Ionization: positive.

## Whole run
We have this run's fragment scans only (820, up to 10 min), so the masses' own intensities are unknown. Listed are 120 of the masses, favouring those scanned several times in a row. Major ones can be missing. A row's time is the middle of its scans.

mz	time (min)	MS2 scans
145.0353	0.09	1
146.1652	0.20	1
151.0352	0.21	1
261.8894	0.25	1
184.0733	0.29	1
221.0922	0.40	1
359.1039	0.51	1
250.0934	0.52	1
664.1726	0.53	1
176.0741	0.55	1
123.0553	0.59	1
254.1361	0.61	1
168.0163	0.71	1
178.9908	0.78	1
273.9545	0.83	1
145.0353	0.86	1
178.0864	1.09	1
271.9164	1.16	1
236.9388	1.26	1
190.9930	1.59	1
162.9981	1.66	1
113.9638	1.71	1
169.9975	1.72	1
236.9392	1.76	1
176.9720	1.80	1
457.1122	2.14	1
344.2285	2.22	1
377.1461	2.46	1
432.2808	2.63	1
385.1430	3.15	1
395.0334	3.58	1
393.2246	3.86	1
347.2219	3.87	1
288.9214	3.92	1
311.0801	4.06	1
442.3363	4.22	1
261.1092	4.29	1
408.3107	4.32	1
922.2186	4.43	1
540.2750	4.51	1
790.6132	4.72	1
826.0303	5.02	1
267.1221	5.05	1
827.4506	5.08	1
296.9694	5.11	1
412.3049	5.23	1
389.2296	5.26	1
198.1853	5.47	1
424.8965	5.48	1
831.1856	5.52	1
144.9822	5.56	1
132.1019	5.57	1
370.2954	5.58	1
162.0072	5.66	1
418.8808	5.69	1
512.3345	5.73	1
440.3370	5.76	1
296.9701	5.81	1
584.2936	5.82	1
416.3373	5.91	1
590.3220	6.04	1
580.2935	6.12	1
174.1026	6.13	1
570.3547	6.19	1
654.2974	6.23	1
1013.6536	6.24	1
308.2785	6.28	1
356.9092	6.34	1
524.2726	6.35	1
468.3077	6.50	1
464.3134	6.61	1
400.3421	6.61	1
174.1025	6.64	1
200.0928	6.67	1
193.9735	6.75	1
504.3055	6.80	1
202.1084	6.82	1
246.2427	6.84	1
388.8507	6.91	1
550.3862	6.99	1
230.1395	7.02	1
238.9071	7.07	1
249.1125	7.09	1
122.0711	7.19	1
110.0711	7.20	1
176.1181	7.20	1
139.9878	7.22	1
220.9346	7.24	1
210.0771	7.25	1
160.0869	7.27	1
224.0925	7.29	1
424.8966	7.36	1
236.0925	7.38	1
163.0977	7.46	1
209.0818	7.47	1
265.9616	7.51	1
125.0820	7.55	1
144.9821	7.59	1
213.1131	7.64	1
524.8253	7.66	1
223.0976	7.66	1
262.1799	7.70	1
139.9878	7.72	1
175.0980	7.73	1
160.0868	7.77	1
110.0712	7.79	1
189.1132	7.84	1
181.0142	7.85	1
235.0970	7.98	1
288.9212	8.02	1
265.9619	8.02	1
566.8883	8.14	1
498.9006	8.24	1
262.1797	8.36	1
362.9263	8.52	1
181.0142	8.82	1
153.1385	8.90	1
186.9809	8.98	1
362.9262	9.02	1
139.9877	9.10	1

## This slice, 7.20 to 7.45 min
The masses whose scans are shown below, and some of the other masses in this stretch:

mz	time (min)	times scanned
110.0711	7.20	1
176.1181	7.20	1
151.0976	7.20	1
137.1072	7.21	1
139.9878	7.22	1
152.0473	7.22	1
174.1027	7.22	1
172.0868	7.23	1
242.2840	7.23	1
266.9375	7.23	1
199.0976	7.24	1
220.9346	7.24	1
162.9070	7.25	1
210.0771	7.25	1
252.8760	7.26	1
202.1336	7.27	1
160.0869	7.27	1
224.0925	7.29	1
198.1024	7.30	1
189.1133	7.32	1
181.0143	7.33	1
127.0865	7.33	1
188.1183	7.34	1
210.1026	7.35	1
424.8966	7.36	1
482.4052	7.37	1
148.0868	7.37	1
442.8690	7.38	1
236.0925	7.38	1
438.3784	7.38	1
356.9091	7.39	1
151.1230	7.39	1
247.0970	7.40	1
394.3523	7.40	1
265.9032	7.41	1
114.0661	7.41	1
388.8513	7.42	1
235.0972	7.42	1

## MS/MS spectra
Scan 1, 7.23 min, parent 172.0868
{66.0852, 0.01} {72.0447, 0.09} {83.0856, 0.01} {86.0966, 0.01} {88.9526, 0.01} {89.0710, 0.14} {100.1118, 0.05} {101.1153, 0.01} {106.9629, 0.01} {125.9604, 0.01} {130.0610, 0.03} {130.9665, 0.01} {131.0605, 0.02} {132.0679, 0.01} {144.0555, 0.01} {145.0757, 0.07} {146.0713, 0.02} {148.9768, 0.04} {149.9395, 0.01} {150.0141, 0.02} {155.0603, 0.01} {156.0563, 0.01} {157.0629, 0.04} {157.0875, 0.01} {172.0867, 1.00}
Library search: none. No confident formula. Losses from the precursor: HCN to 145.0757, C2H4 to 144.0555. Small ions: 146.0713 C8H8N3+, 145.0757 C9H9N2+, 144.0555 C8H6N3+, 131.0605 C8H7N2+.

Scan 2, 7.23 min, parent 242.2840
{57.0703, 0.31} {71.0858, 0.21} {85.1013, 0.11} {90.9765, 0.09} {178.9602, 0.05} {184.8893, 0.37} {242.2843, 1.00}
Ion formula C16H36N+; adduct and structure open. (p = 1.00). Class: Organonitrogen compounds.
Peak assignments:
- 57.0703 = C4H9+
- 71.0858 = C5H11+
- 85.1013 = C6H13+
- 242.2843 = C16H36N+ precursor

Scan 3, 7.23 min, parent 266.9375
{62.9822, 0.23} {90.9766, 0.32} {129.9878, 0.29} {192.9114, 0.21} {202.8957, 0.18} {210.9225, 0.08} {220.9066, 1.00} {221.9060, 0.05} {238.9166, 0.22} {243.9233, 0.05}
Likely inorganic or metal-containing ion. (p = 0.80)

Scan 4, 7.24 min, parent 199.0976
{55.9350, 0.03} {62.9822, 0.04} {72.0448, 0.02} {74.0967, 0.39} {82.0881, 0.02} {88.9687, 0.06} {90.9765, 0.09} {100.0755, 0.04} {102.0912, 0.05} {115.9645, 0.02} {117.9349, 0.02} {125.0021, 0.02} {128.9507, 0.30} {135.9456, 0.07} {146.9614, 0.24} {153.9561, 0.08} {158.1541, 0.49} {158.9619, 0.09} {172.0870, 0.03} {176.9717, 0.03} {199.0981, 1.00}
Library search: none. No confident formula. Small ions: 172.0870 C10H10N3+.

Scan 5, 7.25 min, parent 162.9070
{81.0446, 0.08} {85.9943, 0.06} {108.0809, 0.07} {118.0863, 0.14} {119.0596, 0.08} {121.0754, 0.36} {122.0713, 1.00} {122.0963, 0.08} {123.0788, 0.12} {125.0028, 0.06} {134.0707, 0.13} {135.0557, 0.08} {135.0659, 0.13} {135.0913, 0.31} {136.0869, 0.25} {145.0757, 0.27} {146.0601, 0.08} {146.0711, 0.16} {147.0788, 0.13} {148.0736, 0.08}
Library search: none. No confident formula.

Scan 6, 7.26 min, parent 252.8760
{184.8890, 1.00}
Likely inorganic or metal-containing ion. (p = 0.65)

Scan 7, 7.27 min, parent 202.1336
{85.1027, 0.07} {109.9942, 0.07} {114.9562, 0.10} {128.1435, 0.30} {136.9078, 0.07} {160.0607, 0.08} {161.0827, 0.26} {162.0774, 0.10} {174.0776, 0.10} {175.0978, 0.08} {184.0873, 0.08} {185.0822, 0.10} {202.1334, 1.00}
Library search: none. No confident formula.

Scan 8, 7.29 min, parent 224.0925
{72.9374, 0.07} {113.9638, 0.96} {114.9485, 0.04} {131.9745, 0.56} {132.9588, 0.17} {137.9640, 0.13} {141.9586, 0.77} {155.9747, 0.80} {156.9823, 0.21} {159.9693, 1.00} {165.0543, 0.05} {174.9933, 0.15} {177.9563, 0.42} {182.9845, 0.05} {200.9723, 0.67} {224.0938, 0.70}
Likely inorganic or metal-containing ion. (p = 0.80)

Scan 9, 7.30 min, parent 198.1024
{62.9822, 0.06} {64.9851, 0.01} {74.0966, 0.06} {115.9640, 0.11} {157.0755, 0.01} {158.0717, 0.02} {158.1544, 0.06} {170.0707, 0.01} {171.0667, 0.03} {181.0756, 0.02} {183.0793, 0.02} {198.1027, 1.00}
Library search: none. No confident formula. Losses from the precursor: NH3 to 181.0756, C2H4 to 170.0707. Small ions: 170.0707 C10H8N3+, 157.0755 C10H9N2+, 74.0966 C4H12N+.

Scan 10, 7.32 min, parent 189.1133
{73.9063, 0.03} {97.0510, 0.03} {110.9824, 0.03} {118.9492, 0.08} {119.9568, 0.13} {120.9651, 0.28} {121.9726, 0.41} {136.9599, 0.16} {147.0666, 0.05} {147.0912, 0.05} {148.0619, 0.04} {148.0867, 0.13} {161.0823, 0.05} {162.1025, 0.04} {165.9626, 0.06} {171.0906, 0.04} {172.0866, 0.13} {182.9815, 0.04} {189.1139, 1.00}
Likely inorganic or metal-containing ion. (p = 0.80)

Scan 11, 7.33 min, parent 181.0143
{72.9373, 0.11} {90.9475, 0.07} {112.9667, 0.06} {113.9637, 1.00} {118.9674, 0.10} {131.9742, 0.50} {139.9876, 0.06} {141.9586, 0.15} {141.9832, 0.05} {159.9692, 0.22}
Likely inorganic or metal-containing ion. (p = 0.80)

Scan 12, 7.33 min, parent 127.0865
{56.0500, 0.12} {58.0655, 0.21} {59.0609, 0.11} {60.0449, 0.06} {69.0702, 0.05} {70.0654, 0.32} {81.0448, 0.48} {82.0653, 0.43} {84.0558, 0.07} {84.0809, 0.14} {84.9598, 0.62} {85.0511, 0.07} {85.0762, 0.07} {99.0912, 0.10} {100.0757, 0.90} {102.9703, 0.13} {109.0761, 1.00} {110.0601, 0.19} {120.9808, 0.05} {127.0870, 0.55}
C6H11N2O+; most likely C6H10N2O as [M+H]+. No structure assigned. (p = 0.75).
Peak assignments:
- 56.0500 = C3H6N+ (C3H5NO lost)
- 58.0655 = C3H8N+ (C3H3NO lost)
- 59.0609 = C2H7N2+ (C4H4O lost)
- 60.0449 = C2H6NO+ (C4H5N lost)
- 69.0702 = C5H9+ (CH2N2O lost)
- 70.0654 = C4H8N+ (C2H3NO lost)
- 81.0448 = C4H5N2+ (C2H6O lost)
- 82.0653 = C5H8N+ (CH3NO lost)
- 84.0809 = C5H10N+ (HNCO lost)
- 85.0762 = C4H9N2+ (C2H2O lost)
- 99.0912 = C5H11N2+ (CO lost)
- 100.0757 = C5H10NO+ (HCN lost)
- 109.0761 = C6H9N2+ (H2O lost)
- 110.0601 = C6H8NO+ (NH3 lost)
- 127.0870 = C6H11N2O+ precursor

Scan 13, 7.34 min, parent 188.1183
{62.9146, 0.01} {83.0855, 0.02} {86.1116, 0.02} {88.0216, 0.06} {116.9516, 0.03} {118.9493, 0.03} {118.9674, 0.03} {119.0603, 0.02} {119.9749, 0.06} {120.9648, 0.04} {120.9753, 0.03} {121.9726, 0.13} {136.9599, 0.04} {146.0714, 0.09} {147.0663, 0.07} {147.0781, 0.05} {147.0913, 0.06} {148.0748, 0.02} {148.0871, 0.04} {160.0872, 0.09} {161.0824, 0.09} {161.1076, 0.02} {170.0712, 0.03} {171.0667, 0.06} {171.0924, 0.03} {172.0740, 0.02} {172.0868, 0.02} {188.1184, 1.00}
Ion formula probably C11H14N3+.

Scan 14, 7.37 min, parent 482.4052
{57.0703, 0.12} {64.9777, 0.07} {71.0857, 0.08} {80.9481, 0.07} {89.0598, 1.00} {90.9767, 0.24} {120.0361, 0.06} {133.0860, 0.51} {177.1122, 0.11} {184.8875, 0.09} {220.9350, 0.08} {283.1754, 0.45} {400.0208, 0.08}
C25H56NO7+; most likely C25H52O7 as [M+NH4]+. No structure assigned. (p = 0.87).
Peak assignments:
- 57.0703 = C4H9+
- 71.0857 = C5H11+
- 283.1754 = C12H27O7+
Candidates for C25H52O7 [M+NH4]+, with the chance of each:
- CCCCCCCCCCCCCOCCOCCOCCOCCOCCOCCO: 0.23
- CCCCCCCCCCCC(C)OCCOCCOCCOCCOCCOCCO (in silico): 0.09
- other: 0.68

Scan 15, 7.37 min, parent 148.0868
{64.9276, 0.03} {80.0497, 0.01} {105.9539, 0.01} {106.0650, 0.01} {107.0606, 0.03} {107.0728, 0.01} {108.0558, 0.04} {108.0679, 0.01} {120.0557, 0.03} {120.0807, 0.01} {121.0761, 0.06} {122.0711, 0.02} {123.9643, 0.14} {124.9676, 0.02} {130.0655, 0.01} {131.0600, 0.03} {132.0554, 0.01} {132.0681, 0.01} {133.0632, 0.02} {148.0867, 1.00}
Ion formula probably C8H10N3+. (p = 0.81).
Peak assignments:
- 80.0497 = C5H6N+ (C3H4N2 lost)
- 106.0650 = C7H8N+ (CH2N2 lost)
- 107.0606 = C6H7N2+ (C2H3N lost)
- 108.0558 = C5H6N3+ (C3H4 lost)
- 120.0557 = C6H6N3+ (C2H4 lost)
- 121.0761 = C7H9N2+ (HCN lost)
- 122.0711 = C6H8N3+ (C2H2 lost)
- 131.0600 = C8H7N2+ (NH3 lost)
- 132.0554 = C7H6N3+ (CH4 lost)
- 132.0681 = C8H8N2+•
- 133.0632 = C7H7N3+•
- 148.0867 = C8H10N3+ precursor

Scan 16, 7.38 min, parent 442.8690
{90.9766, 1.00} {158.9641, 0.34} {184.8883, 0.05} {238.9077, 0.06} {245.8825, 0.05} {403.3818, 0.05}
Likely inorganic or metal-containing ion. (p = 0.80)

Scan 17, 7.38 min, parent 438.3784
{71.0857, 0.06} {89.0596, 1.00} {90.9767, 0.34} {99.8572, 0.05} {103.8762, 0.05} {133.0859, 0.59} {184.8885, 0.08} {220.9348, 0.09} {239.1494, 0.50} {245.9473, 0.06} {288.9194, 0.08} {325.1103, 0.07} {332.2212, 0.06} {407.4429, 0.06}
C23H52NO6+; most likely C23H48O6 as [M+NH4]+. No structure assigned. This scan alone may not settle the call. (p = 0.92).
Peak assignments:
- 71.0857 = C5H11+
- 239.1494 = C10H23O6+

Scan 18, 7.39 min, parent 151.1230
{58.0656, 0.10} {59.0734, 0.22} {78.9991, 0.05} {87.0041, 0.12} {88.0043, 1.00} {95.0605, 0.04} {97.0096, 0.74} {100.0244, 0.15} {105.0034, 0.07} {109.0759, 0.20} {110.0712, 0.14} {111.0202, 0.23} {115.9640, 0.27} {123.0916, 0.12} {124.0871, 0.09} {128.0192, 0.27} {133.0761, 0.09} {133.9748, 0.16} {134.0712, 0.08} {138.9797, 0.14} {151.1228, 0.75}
Ion formula probably C9H15N2+. This spectrum alone may not be enough to confirm it.

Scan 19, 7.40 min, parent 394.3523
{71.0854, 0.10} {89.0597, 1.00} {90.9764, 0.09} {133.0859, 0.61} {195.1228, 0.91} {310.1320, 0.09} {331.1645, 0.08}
C21H48NO5+; most likely C21H44O5 as [M+NH4]+. No structure assigned. (p = 0.96).
Peak assignments:
- 71.0854 = C5H11+
- 195.1228 = C8H19O5+
Candidates for C21H44O5 [M+NH4]+, with the chance of each:
- 2-[2-[2-(2-tridecoxyethoxy)ethoxy]ethoxy]ethanol, CCCCCCCCCCCCCOCCOCCOCCOCCO: 0.13
- 2-[2-[2-(2-tridecan-7-yloxyethoxy)ethoxy]ethoxy]ethanol, CCCCCCC(CCCCCC)OCCOCCOCCOCCO: 0.06
- CCCCCCCCCCCC(C)OCCOCCOCCOCCO (in silico): 0.04
- other: 0.77

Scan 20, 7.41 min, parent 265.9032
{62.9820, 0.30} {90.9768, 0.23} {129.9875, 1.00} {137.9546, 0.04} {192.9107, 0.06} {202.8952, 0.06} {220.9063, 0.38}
Likely inorganic or metal-containing ion. (p = 0.80)

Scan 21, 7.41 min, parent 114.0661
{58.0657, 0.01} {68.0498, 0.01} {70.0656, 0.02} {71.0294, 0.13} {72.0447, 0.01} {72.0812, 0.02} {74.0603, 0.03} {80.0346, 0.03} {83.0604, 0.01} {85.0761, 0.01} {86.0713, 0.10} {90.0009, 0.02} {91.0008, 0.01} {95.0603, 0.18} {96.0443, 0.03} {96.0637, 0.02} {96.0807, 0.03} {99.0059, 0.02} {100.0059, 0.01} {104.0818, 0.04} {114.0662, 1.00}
Ion formula probably C4H8N3O+. This scan alone may not settle the call.

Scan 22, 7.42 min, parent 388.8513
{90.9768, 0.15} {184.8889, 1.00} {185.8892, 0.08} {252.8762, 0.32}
Likely inorganic or metal-containing ion. (p = 0.80)

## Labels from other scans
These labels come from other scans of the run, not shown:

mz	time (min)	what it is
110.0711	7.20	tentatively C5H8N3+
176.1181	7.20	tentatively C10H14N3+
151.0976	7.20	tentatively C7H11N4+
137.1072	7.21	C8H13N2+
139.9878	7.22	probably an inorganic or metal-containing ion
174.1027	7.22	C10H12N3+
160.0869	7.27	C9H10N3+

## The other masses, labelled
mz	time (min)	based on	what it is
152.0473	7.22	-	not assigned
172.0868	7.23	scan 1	not assigned
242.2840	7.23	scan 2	C16H36N+
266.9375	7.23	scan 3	probably an inorganic or metal-containing ion
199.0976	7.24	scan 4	not assigned
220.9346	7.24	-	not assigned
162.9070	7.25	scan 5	not assigned
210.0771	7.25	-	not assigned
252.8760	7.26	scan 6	probably an inorganic or metal-containing ion
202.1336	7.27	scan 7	not assigned
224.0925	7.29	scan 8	probably an inorganic or metal-containing ion
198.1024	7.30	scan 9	not assigned
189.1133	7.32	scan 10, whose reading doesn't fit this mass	not assigned
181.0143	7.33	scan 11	probably an inorganic or metal-containing ion
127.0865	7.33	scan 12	probably C6H10N2O [M+H]+
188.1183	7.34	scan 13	tentatively C11H14N3+
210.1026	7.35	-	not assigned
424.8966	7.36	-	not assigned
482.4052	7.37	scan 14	probably C25H52O7 [M+NH4]+
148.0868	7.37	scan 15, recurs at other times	tentatively C8H10N3+ (perhaps background, or a peak's tail)
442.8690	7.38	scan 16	probably an inorganic or metal-containing ion
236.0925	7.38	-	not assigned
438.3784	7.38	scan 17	probably C23H48O6 [M+NH4]+
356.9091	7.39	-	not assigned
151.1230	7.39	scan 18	tentatively C9H15N2+
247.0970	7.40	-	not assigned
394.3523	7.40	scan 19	probably C21H44O5 [M+NH4]+
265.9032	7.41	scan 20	probably an inorganic or metal-containing ion
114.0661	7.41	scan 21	tentatively C4H8N3O+
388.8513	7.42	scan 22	probably an inorganic or metal-containing ion
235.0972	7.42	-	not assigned